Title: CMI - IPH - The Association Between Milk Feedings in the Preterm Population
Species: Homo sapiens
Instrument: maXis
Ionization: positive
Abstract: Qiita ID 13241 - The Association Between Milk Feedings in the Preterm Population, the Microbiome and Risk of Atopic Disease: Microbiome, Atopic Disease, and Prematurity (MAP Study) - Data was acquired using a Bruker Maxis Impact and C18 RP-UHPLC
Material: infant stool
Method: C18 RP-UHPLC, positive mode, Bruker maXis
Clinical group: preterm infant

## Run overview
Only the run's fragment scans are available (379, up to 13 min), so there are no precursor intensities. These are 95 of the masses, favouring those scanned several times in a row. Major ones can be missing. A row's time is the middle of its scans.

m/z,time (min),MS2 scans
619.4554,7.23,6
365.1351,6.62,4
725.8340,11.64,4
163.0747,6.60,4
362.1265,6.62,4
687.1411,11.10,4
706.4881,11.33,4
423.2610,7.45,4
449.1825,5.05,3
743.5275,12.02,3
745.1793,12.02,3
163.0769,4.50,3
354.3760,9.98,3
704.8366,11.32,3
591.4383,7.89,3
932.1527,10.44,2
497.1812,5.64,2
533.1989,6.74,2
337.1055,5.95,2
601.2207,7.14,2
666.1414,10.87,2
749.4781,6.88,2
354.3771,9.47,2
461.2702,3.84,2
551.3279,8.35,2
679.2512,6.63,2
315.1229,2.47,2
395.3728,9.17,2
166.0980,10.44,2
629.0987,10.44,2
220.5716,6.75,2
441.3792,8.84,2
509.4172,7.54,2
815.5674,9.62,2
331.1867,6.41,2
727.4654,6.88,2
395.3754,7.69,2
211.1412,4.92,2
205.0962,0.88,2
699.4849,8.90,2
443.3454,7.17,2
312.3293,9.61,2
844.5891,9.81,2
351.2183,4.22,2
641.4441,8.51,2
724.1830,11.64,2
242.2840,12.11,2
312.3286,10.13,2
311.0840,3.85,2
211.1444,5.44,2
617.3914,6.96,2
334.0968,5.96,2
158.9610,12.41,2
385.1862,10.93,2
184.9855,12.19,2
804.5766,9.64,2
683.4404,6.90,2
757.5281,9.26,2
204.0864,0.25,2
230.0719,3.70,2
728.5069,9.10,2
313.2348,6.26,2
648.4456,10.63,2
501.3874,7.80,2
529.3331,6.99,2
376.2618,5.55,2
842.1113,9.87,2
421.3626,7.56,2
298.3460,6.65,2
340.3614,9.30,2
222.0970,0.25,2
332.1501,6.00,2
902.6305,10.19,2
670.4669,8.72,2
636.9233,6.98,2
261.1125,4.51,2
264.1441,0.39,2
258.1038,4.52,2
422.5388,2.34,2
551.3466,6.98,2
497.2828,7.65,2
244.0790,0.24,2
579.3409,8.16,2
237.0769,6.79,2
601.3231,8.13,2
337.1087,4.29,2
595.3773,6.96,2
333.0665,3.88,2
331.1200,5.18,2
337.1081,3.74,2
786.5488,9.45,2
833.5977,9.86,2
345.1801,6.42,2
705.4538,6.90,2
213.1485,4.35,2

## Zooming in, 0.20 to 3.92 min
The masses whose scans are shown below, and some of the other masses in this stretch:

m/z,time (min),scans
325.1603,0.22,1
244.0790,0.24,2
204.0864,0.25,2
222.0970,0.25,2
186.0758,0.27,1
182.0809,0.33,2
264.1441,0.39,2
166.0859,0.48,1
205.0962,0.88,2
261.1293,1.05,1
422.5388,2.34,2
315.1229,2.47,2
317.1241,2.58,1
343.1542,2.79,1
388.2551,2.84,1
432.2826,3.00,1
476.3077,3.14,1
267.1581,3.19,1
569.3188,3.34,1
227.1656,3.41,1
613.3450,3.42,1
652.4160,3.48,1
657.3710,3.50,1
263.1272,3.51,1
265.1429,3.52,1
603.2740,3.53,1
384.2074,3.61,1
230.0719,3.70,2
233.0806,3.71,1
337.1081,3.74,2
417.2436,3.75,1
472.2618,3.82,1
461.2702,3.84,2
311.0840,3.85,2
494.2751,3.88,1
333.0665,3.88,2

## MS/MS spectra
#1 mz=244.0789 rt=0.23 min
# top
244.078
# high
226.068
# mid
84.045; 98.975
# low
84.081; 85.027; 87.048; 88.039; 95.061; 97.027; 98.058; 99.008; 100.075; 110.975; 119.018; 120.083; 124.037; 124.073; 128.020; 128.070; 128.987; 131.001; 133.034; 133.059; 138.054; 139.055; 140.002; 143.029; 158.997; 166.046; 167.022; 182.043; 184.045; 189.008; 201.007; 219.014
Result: Ion formula probably C8H15NNaO6+.
Peak formulas, by exact mass: m/z 84.045 C4H6NO+; m/z 84.081 C5H10N+; m/z 88.039 C3H6NO2+; m/z 98.058 C3H9NNaO+; m/z 99.008 C4H3O3+; m/z 100.075 C5H10NO+; m/z 124.037 C4H7NNaO2+; m/z 124.073 C5H11NNaO+; m/z 128.020 CH6NO6+; m/z 166.046 C6H9NNaO3+ (loss of C2H6O3); m/z 226.068 C8H13NNaO5+ (loss of H2O); m/z 244.078 C8H15NNaO6+ (precursor)

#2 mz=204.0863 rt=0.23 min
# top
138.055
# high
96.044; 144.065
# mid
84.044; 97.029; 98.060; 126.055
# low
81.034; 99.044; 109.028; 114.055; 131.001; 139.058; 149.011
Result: Composition C8H14NO5+; not identified further. Likely class: Organooxygen compounds. This scan alone may not settle the call.
Peak formulas, by exact mass: m/z 81.034 C5H5O+; m/z 84.044 C4H6NO+; m/z 96.044 C5H6NO+; m/z 97.029 C5H5O2+; m/z 98.060 C5H8NO+; m/z 109.028 C6H5O2+; m/z 114.055 C5H8NO2+ (loss of C3H6O3); m/z 126.055 C6H8NO2+ (loss of C2H6O3); m/z 138.055 C7H8NO2+; m/z 144.065 C6H10NO3+ (loss of C2H4O2)

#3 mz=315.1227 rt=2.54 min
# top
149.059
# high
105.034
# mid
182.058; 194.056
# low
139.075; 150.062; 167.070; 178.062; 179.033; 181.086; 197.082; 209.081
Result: Likely Diethylene glycol dibenzoate, O=C(OCCOCCOC(=O)c1ccccc1)c1ccccc1 (C18H18O5, [M+H]+).
Peak formulas, by exact mass: m/z 105.034 C7H5O+ benzoyl; m/z 149.059 C9H9O2+ (piece *CCOC(=O)c1ccccc1); m/z 167.070 C9H11O3+ (piece *OCCOC(=O)c1ccccc1); m/z 179.033 C9H7O4+; m/z 197.082 C10H13O4+
Ranked candidates for C18H18O5 [M+H]+: Diethylene glycol dibenzoate, O=C(OCCOCCOC(=O)c1ccccc1)c1ccccc1, p=86%; not listed, p=14%

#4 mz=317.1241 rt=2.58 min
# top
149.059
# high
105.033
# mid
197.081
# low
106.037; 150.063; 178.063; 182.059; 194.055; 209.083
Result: Likely formula C14H20O8 ([M+H]+, ion C14H21O8+). This scan alone may not settle the call.
Peak formulas, by exact mass: m/z 105.033 C7H5O+; m/z 149.059 C9H9O2+; m/z 197.081 C10H13O4+

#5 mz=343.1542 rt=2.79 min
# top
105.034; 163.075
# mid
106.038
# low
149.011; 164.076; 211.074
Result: Likely Di(propylene glycol) dibenzoate, CC(COCC(C)OC(=O)c1ccccc1)OC(=O)c1ccccc1 or a close isomer (C20H22O5, [M+H]+). Likely class: Benzene and substituted derivatives.
Peak formulas, by exact mass: m/z 105.034 C7H5O+; m/z 163.075 C10H11O2+; m/z 211.074 C14H11O2+
Ranked candidates for C20H22O5 [M+H]+: Di(propylene glycol) dibenzoate, CC(COCC(C)OC(=O)c1ccccc1)OC(=O)c1ccccc1, p=34%; 2-(2-benzoyloxypropoxy)propyl benzoate, CC(COC(=O)c1ccccc1)OCC(C)OC(=O)c1ccccc1, p=11%; 3-(3-benzoyloxypropoxy)propyl benzoate, O=C(OCCCOCCCOC(=O)c1ccccc1)c1ccccc1, p=10%; 2-(1-benzoyloxypropan-2-yloxy)propyl benzoate, CC(COC(=O)c1ccccc1)OC(C)COC(=O)c1ccccc1, p=9%; not listed, p=36%

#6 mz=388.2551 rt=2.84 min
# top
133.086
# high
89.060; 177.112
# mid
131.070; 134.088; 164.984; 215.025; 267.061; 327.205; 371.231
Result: Likely Octaethylene glycol, OCCOCCOCCOCCOCCOCCOCCOCCO (C16H34O9, [M+NH4]+).
Peak formulas, by exact mass: m/z 89.060 C4H9O2+ (piece *CCOCCO); m/z 131.070 C6H11O3+; m/z 133.086 C6H13O3+ (piece *CCOCCOCCO); m/z 177.112 C8H17O4+ (piece *CCOCCOCCOCCO); m/z 327.205 C14H31O8+ (piece *OCCOCCOCCOCCOCCOCCOCCO); m/z 371.231 C16H35O9+ (loss of NH3)
Ranked candidates for C16H34O9 [M+NH4]+: Octaethylene glycol, OCCOCCOCCOCCOCCOCCOCCOCCO, p=87%; not listed, p=13%

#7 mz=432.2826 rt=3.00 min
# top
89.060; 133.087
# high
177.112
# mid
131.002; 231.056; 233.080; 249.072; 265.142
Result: Likely Nonaethylene glycol, OCCOCCOCCOCCOCCOCCOCCOCCOCCO (C18H38O10, [M+NH4]+). Likely class: Organooxygen compounds.
Peak formulas, by exact mass: m/z 89.060 C4H9O2+ (piece *CCOCCO); m/z 133.087 C6H13O3+ (piece *CCOCCOCCO); m/z 177.112 C8H17O4+ (piece *CCOCCOCCOCCO)
Ranked candidates for C18H38O10 [M+NH4]+: Nonaethylene glycol, OCCOCCOCCOCCOCCOCCOCCOCCOCCO, p=88%; not listed, p=12%

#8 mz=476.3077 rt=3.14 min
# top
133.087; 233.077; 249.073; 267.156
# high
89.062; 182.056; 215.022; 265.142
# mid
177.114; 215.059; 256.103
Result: Ion formula probably C20H46NO11+. This scan alone may not settle the call.

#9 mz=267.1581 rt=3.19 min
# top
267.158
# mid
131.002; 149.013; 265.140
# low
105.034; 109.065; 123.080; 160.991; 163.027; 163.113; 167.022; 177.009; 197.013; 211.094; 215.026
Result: Ion formula probably C13H24NaO4+. This scan alone may not settle the call.

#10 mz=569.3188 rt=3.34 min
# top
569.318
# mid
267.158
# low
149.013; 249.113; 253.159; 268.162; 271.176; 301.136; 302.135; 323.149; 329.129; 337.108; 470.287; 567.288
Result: Tentatively dodecaethylene glycol, OCCOCCOCCOCCOCCOCCOCCOCCOCCOCCOCCOCCO or a related isomer (C24H50O13, [M+Na]+). This ion alone may not settle the call.
Peak formulas, by exact mass: m/z 249.113 C14H17O4+; m/z 253.159 C18H21O+; m/z 337.108 C11H22NaO10+; m/z 569.318 C24H50NaO13+ (precursor)

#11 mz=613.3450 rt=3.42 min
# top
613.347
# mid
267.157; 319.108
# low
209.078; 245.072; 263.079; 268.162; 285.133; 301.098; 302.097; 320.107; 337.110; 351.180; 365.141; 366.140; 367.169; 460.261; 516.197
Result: Ion formula probably C26H54NaO14+. This ion alone may not settle the call.

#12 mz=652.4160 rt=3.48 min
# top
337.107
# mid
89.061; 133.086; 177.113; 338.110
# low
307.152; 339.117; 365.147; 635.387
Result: Ion formula probably C28H62NO15+.

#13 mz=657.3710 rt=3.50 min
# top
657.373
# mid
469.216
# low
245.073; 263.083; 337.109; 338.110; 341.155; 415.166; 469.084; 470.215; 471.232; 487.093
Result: Ion formula probably C28H58NaO15+. This ion alone may not settle the call.

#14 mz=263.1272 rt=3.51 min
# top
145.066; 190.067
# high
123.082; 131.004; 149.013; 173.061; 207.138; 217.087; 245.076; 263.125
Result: Ion formula probably C15H19O4+.
Peak formulas, by exact mass: m/z 123.082 C8H11O+; m/z 145.066 C10H9O+; m/z 173.061 C11H9O2+ (loss of C4H10O2); m/z 207.138 C13H19O2+ (loss of C2O2); m/z 217.087 C13H13O3+ (loss of C2H6O); m/z 263.125 C15H19O4+ (precursor)

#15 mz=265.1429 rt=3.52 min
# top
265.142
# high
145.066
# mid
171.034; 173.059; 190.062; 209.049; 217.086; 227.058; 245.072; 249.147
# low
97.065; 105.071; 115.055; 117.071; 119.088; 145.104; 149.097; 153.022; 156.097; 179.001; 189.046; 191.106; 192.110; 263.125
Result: Ion formula probably C15H21O4+.

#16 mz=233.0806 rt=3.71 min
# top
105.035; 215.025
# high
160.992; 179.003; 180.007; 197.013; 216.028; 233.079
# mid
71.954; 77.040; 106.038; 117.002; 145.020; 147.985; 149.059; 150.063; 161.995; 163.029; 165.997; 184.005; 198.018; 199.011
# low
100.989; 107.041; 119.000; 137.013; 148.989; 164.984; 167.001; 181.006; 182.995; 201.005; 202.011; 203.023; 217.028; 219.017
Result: Ion formula probably C11H14NaO4+. This scan alone may not settle the call. Some main peaks are unassigned, so the spectrum may be mixed.

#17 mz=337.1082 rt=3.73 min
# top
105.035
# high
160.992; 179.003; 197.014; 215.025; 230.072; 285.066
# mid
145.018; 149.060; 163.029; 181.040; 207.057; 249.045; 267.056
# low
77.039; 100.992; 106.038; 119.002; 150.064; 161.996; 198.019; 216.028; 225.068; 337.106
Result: Ion formula probably C18H18NaO5+. This scan alone may not settle the call. Some main peaks are unassigned, so the spectrum may be mixed.

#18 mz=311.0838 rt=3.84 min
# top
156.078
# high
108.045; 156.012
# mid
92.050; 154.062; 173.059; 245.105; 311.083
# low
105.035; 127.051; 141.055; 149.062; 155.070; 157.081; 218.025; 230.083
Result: Likely Sulfadimethoxine, COc1cc(NS(=O)(=O)c2ccc(N)cc2)nc(OC)n1 (C12H14N4O4S, [M+H]+). Likely class: Benzene and substituted derivatives. This scan alone may not settle the call.
Peak formulas, by exact mass: m/z 92.050 C6H6N+ (piece *c1ccc(N)cc1); m/z 108.045 C6H6NO+; m/z 127.051 C5H7N2O2+; m/z 154.062 C6H8N3O2+ (piece *Nc1cc(OC)nc(OC)n1); m/z 155.070 C8H11O3+; m/z 156.012 C6H6NO2S+ (piece *S(=O)(=O)c1ccc(N)cc1); m/z 156.078 C6H10N3O2+ (piece *Nc1cc(OC)nc(OC)n1); m/z 245.105 C12H13N4O2+ (loss of H2O2S); m/z 311.083 C12H15N4O4S+ (precursor)
Ranked candidates for C12H14N4O4S [M+H]+: Sulfadimethoxine, COc1cc(NS(=O)(=O)c2ccc(N)cc2)nc(OC)n1, p=72%; Sulfadoxine, COc1ncnc(NS(=O)(=O)c2ccc(N)cc2)c1OC, p=7%; sulphamoprine, COc1cc(OC)nc(NS(=O)(=O)c2ccc(N)cc2)n1, p=5%; not listed, p=16%

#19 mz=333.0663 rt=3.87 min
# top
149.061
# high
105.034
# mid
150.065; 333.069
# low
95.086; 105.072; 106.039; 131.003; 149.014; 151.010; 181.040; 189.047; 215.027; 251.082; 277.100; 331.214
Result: Elutes with scan 18, and together they fit one molecule, C12H14N4O4S, as [M+H]+ there and [M+Na]+ here. Tentatively Sulfadimethoxine, COc1cc(NS(=O)(=O)c2ccc(N)cc2)nc(OC)n1 (C12H14N4O4S, [M+Na]+). Likely class: Benzene and substituted derivatives. This ion alone may not settle the call.
Peak formulas, by exact mass: m/z 95.086 C7H11+; m/z 105.034 C7H5O+; m/z 149.061 C9H9O2+; m/z 151.010 C4H4N2NaO3+

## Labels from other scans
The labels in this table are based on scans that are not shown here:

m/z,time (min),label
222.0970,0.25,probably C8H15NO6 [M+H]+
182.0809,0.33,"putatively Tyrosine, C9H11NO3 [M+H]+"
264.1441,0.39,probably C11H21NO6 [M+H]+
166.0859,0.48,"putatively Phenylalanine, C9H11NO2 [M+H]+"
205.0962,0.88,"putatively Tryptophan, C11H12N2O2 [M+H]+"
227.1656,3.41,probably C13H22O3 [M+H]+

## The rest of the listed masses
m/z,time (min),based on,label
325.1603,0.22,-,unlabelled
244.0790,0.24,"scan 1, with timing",probably [M+Na]+ of the molecule that gives 222.0970 (C8H15NO6)
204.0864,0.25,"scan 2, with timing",probably [M+H-H2O]+ of the molecule that gives 222.0970 (C8H15NO6)
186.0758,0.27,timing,probably [M+H-2H2O]+ of the molecule that gives 222.0970 (C8H15NO6)
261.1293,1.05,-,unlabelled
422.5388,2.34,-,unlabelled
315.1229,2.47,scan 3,"likely Diethylene glycol dibenzoate, C18H18O5 [M+H]+, usually a lab contaminant"
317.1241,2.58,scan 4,probably C14H20O8 [M+H]+
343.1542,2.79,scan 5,"likely Di(propylene glycol) dibenzoate or an isomer, C20H22O5 [M+H]+, usually a lab contaminant"
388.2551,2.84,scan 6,"likely Octaethylene glycol, C16H34O9 [M+NH4]+, usually a lab contaminant"
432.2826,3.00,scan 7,"likely Nonaethylene glycol, C18H38O10 [M+NH4]+, usually a lab contaminant"
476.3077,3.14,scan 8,tentatively C20H46NO11+
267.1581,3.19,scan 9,tentatively C13H24NaO4+
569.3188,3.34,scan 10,"tentatively dodecaethylene glycol or an isomer, C24H50O13 [M+Na]+, usually a lab contaminant"
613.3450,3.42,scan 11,tentatively C26H54NaO14+
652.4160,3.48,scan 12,tentatively C28H62NO15+
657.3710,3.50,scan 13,tentatively C28H58NaO15+
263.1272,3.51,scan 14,tentatively C15H19O4+
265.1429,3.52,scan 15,tentatively C15H21O4+
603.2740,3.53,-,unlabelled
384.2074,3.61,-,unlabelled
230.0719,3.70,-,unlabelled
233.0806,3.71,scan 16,tentatively C11H14NaO4+ (the spectrum may be mixed)
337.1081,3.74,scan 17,tentatively C18H18NaO5+ (the spectrum may be mixed)
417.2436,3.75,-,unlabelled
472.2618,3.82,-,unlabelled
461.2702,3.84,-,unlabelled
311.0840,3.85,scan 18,"likely Sulfadimethoxine, C12H14N4O4S [M+H]+, often an added standard"
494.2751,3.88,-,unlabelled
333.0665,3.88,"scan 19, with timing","probably [M+Na]+ of the molecule that gives 311.0840 (likely Sulfadimethoxine), often an added standard"

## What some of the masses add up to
- At 0.25 min, 4 masses probably come from one molecule, C8H15NO6: 222.0970 [M+H]+, 244.0790 [M+Na]+, 204.0864 [M+H-H2O]+ and 186.0758 [M+H-2H2O]+.
- At 3.85 min, 2 masses probably come from one molecule, likely Sulfadimethoxine (C12H14N4O4S), often an added standard: 311.0840 [M+H]+ and 333.0665 [M+Na]+.